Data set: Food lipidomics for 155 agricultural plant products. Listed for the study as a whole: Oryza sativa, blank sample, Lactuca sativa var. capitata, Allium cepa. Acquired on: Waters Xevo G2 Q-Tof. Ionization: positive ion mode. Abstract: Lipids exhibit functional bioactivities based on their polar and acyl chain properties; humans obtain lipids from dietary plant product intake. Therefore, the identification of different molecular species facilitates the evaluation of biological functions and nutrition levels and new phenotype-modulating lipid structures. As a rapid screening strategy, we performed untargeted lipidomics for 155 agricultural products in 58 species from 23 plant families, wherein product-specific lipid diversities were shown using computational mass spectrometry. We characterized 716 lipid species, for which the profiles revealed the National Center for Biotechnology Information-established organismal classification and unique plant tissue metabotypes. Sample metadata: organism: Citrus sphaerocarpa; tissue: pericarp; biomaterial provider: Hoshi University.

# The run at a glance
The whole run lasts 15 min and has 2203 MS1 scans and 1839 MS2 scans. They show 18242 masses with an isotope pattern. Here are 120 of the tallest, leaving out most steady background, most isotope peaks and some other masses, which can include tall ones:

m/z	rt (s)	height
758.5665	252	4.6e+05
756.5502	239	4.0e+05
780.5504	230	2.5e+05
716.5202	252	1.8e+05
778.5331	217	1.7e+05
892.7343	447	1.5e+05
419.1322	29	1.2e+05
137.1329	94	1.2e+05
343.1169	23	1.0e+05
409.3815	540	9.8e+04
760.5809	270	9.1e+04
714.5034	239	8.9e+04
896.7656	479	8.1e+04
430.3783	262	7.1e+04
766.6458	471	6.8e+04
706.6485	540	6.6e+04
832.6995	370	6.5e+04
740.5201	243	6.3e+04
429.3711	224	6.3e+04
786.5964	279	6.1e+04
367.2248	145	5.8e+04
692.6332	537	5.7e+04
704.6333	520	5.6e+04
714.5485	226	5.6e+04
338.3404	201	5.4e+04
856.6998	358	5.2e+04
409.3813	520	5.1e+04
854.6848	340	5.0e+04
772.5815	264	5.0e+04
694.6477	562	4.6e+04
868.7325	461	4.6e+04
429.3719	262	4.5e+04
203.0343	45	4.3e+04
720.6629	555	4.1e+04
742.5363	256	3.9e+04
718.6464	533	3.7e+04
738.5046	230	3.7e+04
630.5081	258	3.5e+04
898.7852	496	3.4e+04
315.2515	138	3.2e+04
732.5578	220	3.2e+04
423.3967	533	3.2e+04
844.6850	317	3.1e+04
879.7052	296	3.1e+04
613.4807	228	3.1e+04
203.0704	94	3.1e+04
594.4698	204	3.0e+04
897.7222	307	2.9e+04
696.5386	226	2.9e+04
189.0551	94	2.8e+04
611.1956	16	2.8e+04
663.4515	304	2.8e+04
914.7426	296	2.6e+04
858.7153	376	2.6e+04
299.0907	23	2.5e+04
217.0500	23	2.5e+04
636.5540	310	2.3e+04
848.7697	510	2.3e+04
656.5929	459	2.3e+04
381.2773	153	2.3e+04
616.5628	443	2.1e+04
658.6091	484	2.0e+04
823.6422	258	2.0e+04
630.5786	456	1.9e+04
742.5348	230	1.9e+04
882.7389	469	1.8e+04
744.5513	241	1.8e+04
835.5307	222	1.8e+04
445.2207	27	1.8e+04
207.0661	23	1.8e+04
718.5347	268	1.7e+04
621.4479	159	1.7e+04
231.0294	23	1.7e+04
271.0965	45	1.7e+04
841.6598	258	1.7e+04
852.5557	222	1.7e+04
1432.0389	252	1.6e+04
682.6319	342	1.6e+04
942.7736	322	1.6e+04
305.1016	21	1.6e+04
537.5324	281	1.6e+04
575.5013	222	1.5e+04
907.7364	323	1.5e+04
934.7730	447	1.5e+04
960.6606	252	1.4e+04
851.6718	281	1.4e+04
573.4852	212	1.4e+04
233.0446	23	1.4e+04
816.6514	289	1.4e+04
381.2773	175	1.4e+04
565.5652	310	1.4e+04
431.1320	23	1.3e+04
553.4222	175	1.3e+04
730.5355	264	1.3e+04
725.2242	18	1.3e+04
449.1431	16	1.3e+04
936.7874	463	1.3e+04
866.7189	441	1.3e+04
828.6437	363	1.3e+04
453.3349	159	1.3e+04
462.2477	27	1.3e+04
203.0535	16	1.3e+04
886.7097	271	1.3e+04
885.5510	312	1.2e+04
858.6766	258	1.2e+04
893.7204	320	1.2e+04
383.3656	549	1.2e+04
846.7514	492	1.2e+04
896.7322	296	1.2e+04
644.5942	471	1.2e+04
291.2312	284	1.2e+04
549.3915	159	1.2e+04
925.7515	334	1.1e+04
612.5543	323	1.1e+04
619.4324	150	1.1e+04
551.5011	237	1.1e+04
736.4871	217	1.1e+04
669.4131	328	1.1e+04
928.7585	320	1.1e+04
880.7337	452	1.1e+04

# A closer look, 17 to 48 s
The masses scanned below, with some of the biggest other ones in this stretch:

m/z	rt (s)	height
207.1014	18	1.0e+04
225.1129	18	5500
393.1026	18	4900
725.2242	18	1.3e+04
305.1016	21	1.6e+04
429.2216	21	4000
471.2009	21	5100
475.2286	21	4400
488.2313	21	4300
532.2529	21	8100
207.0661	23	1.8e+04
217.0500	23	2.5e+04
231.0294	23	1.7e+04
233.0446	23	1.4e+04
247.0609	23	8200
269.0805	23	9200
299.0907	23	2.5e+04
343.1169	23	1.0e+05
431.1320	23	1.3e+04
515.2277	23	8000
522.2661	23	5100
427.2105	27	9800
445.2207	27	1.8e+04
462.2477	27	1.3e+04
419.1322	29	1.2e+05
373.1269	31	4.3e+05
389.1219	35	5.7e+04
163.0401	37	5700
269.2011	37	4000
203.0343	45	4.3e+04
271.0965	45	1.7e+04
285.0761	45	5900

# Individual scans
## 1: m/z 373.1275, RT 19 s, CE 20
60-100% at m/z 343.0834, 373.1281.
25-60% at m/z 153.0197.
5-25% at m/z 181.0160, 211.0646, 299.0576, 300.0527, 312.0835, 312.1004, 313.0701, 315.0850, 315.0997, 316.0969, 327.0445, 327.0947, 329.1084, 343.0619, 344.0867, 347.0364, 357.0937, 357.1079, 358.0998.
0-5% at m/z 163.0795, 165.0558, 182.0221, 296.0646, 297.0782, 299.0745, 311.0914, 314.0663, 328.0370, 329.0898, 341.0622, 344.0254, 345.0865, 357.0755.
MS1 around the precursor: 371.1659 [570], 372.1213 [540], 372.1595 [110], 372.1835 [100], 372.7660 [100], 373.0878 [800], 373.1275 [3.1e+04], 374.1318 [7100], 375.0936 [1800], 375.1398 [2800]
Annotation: Ion C20H21O7+, likely [M+H]+ of C20H20O7; structure open. Estimated probability 0.75. Likely class: Flavonoids. This scan alone may not settle the call.

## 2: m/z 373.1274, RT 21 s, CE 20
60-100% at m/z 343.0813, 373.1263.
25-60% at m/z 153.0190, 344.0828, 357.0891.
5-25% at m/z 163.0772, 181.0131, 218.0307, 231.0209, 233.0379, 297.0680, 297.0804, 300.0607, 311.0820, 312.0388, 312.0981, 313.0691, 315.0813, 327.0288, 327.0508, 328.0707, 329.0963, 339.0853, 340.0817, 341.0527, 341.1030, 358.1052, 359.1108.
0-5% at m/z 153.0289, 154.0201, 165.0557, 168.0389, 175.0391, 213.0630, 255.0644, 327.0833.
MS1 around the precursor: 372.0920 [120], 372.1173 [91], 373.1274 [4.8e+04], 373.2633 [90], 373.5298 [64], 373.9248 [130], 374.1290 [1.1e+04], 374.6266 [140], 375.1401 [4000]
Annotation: Ion C20H21O7+, likely [M+H]+ of C20H20O7; structure open. Estimated probability 0.81. Likely class: Flavonoids.
Possible structures for C20H20O7 [M+H]+ (probability):
Sinensetin, COc1ccc(-c2cc(=O)c3c(OC)c(OC)c(OC)cc3o2)cc1OC, p=7%
2-(2,6-dimethoxyphenyl)-5,6,7-trimethoxychromen-4-one, COc1cc2oc(-c3c(OC)cccc3OC)cc(=O)c2c(OC)c1OC, p=4%
other, p=89%

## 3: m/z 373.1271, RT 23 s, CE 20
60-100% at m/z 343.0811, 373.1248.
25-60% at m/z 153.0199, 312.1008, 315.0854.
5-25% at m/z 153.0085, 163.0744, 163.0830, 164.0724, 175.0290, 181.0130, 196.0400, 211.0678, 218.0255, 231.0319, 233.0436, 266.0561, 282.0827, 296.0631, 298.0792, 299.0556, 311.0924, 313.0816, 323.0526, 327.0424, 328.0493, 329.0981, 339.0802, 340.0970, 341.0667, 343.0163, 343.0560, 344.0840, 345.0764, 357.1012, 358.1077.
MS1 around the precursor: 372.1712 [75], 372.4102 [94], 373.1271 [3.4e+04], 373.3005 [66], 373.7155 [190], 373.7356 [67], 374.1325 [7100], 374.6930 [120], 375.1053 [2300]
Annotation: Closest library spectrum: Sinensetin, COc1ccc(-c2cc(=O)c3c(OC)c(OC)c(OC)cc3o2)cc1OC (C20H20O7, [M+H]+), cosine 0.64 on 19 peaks; too weak to name it. Formula: undetermined.

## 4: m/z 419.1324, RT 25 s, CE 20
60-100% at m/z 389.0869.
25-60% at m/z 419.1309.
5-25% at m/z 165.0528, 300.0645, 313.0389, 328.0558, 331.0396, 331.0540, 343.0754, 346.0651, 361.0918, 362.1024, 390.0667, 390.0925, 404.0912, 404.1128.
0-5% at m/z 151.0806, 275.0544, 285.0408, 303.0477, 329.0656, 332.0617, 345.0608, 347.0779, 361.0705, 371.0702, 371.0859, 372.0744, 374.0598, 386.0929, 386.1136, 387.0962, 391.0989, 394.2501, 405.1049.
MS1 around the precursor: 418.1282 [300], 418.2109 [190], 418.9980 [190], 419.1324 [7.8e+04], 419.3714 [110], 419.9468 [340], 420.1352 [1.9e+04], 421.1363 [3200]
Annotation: [M+H]+ of C21H22O9; a weak lead is 7-Hydroxy-3,3',4',5,6,8-hexamethoxyflavone, COc1ccc(-c2oc3c(OC)c(O)c(OC)c(OC)c3c(=O)c2OC)cc1OC or something close to it. Estimated probability 0.52.

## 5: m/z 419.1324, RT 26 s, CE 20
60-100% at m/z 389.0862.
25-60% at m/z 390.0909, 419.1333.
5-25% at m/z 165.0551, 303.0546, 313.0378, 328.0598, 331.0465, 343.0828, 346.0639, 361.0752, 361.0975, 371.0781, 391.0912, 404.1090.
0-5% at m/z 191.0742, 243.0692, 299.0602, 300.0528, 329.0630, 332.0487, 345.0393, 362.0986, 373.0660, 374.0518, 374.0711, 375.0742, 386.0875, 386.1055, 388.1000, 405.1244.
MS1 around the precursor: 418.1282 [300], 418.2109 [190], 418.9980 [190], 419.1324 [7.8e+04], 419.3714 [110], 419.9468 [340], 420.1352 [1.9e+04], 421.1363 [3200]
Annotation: [M+H]+ of C21H22O9; a weak lead is COc1ccc(-c2oc3c(OC)c(OC)c(OC)c(O)c3c(=O)c2OC)cc1OC or something close to it. Estimated probability 0.53. Likely class: Flavonoids. This scan alone may not settle the call.

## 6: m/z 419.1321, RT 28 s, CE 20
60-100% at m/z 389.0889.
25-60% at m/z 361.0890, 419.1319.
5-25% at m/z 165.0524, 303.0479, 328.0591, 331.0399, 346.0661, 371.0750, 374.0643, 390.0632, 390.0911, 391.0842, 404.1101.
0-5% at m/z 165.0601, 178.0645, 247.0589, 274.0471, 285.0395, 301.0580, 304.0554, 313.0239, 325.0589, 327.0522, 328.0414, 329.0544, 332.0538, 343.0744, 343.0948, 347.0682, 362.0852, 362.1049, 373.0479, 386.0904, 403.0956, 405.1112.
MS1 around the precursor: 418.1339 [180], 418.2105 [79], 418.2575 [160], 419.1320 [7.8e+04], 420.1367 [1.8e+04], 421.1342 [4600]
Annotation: [M+H]+ of C21H22O9; a weak lead is 7-Hydroxy-3,3',4',5,6,8-hexamethoxyflavone, COc1ccc(-c2oc3c(OC)c(O)c(OC)c(OC)c3c(=O)c2OC)cc1OC or something close to it. Estimated probability 0.52. Likely class: Flavonoids.

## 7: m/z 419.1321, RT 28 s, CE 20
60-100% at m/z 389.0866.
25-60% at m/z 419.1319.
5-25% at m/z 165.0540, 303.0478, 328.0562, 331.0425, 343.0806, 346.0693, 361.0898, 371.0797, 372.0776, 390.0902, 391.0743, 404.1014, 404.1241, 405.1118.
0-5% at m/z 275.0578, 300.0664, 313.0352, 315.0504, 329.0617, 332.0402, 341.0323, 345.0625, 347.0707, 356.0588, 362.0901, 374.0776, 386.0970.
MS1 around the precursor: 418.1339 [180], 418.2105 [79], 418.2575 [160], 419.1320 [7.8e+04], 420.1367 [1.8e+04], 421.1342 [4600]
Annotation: Ion C21H23O9+, likely [M+H]+ of C21H22O9; structure open. Estimated probability 0.78. Likely class: Flavonoids. This scan alone may not settle the call.
Possible structures for C21H22O9 [M+H]+ (probability):
Natsudaidain, COc1ccc(-c2oc3c(OC)c(OC)c(OC)c(OC)c3c(=O)c2O)cc1OC, p=33%
COc1ccc(-c2oc3c(OC)c(OC)c(OC)c(O)c3c(=O)c2OC)cc1OC, p=3%
other, p=64%

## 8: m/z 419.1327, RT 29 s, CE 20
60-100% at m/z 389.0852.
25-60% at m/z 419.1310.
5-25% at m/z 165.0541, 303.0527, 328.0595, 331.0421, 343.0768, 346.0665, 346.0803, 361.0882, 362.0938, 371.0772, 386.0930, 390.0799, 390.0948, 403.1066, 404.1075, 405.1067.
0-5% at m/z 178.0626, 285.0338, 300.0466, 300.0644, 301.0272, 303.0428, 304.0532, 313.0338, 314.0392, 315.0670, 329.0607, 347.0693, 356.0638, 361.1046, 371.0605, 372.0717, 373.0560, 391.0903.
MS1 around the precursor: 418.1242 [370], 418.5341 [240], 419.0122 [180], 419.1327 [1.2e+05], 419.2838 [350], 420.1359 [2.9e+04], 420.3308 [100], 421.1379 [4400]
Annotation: Ion C21H23O9+, likely [M+H]+ of C21H22O9; structure open. Estimated probability 0.78. Likely class: Flavonoids. This scan alone may not settle the call.
Possible structures for C21H22O9 [M+H]+ (probability):
Natsudaidain, COc1ccc(-c2oc3c(OC)c(OC)c(OC)c(OC)c3c(=O)c2O)cc1OC, p=33%
COc1ccc(-c2oc3c(OC)c(OC)c(OC)c(O)c3c(=O)c2OC)cc1OC, p=3%
other, p=64%

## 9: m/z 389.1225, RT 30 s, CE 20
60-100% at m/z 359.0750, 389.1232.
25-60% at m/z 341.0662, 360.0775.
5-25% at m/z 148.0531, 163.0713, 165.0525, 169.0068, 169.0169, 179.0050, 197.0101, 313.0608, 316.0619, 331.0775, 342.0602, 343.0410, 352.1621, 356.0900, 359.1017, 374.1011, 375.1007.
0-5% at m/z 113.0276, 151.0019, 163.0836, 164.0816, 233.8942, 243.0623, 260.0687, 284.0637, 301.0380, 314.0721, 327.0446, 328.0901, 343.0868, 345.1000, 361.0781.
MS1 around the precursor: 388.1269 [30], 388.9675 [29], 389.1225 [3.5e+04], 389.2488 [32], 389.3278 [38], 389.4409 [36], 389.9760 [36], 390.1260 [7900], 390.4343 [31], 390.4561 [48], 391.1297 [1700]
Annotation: Ion C20H21O8+, likely [M+H]+ of C20H20O8; structure open. This scan alone may not settle the call. Estimated probability 0.73.

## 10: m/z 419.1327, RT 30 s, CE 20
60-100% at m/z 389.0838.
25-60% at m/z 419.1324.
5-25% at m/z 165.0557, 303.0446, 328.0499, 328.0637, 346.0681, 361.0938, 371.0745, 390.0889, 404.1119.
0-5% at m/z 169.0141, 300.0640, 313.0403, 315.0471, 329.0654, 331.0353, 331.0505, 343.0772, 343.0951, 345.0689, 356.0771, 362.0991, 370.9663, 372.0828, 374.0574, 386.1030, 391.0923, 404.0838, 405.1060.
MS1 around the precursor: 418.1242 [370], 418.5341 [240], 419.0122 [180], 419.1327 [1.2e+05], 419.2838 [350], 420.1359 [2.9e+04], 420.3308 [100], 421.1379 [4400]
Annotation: Tentative composition C21H23O9+. This scan alone may not settle the call.

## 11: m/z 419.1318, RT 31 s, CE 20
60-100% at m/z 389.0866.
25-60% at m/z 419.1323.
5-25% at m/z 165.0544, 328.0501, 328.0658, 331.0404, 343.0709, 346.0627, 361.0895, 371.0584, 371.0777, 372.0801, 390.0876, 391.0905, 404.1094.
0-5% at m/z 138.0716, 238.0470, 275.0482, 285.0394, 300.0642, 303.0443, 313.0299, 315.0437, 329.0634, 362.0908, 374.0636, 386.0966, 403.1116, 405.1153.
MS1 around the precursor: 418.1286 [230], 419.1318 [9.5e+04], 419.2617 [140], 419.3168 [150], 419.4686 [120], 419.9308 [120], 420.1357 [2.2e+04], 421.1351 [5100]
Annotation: [M+H]+ of C21H22O9; a weak lead is 7-Hydroxy-3,3',4',5,6,8-hexamethoxyflavone, COc1ccc(-c2oc3c(OC)c(O)c(OC)c(OC)c3c(=O)c2OC)cc1OC or something close to it. Estimated probability 0.53. Likely class: Flavonoids.

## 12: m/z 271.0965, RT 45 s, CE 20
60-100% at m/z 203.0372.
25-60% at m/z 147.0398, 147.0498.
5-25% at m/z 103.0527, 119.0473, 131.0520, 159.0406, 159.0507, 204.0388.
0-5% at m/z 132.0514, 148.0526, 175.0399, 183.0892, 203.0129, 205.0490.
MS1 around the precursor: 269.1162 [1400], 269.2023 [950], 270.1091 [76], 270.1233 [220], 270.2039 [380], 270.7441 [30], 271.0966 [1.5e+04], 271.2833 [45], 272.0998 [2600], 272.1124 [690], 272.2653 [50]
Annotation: Composition C16H15O4+; not identified further. This scan alone may not settle the call. Some main peaks are unassigned, so the spectrum may be mixed.

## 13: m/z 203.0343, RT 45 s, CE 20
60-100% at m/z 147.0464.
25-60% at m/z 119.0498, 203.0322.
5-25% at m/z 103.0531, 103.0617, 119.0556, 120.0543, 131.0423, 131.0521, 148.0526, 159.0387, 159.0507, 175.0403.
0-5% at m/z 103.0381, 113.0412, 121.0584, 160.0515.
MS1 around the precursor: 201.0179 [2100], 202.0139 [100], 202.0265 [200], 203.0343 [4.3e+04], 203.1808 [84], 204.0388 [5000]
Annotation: Composition C11H7O4+; not identified further. May be an in-source fragment. Some main peaks are unassigned, so the spectrum may be mixed.

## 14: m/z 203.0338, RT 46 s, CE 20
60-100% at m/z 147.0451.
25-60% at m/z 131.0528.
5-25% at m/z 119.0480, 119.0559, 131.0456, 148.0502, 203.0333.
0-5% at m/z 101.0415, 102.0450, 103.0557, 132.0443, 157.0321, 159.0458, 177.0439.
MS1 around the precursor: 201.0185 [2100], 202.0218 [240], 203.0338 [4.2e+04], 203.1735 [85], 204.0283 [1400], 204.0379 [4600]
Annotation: Composition C11H7O4+; not identified further. May be an in-source fragment. Estimated probability 1.00.

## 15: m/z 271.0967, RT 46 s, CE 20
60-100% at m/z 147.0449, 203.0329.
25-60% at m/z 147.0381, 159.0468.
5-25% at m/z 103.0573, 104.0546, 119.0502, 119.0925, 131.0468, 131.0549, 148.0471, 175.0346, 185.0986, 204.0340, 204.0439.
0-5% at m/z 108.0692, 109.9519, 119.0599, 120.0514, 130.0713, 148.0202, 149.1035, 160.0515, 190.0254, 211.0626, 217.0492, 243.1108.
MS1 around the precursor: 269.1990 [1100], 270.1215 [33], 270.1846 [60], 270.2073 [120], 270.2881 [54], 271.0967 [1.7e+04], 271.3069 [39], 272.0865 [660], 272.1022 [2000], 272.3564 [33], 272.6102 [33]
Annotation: Composition C16H15O4+; not identified further. Estimated probability 0.97.

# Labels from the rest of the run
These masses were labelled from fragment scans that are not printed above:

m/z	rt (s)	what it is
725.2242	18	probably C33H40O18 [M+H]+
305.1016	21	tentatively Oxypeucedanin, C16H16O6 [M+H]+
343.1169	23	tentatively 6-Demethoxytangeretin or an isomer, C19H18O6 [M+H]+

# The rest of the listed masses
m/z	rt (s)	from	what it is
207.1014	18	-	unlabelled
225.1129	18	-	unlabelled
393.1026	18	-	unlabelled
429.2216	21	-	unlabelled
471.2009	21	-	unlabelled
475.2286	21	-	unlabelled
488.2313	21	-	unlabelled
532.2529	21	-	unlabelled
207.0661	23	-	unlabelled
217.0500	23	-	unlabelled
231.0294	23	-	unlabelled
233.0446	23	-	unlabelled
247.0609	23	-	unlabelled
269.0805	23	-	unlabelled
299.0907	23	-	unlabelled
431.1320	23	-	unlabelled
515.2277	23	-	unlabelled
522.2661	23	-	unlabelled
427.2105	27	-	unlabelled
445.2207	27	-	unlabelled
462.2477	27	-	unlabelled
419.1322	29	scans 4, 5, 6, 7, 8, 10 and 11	tentatively 7-Hydroxy-3,3',4',5,6,8-hexamethoxyflavone or an isomer, C21H22O9 [M+H]+
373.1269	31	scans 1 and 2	probably C20H20O7 [M+H]+
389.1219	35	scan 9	probably C20H20O8 [M+H]+
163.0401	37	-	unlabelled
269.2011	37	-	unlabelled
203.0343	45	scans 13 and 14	probably C11H7O4+ (the spectrum may be mixed)
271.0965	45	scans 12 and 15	probably C16H15O4+ (the spectrum may be mixed)
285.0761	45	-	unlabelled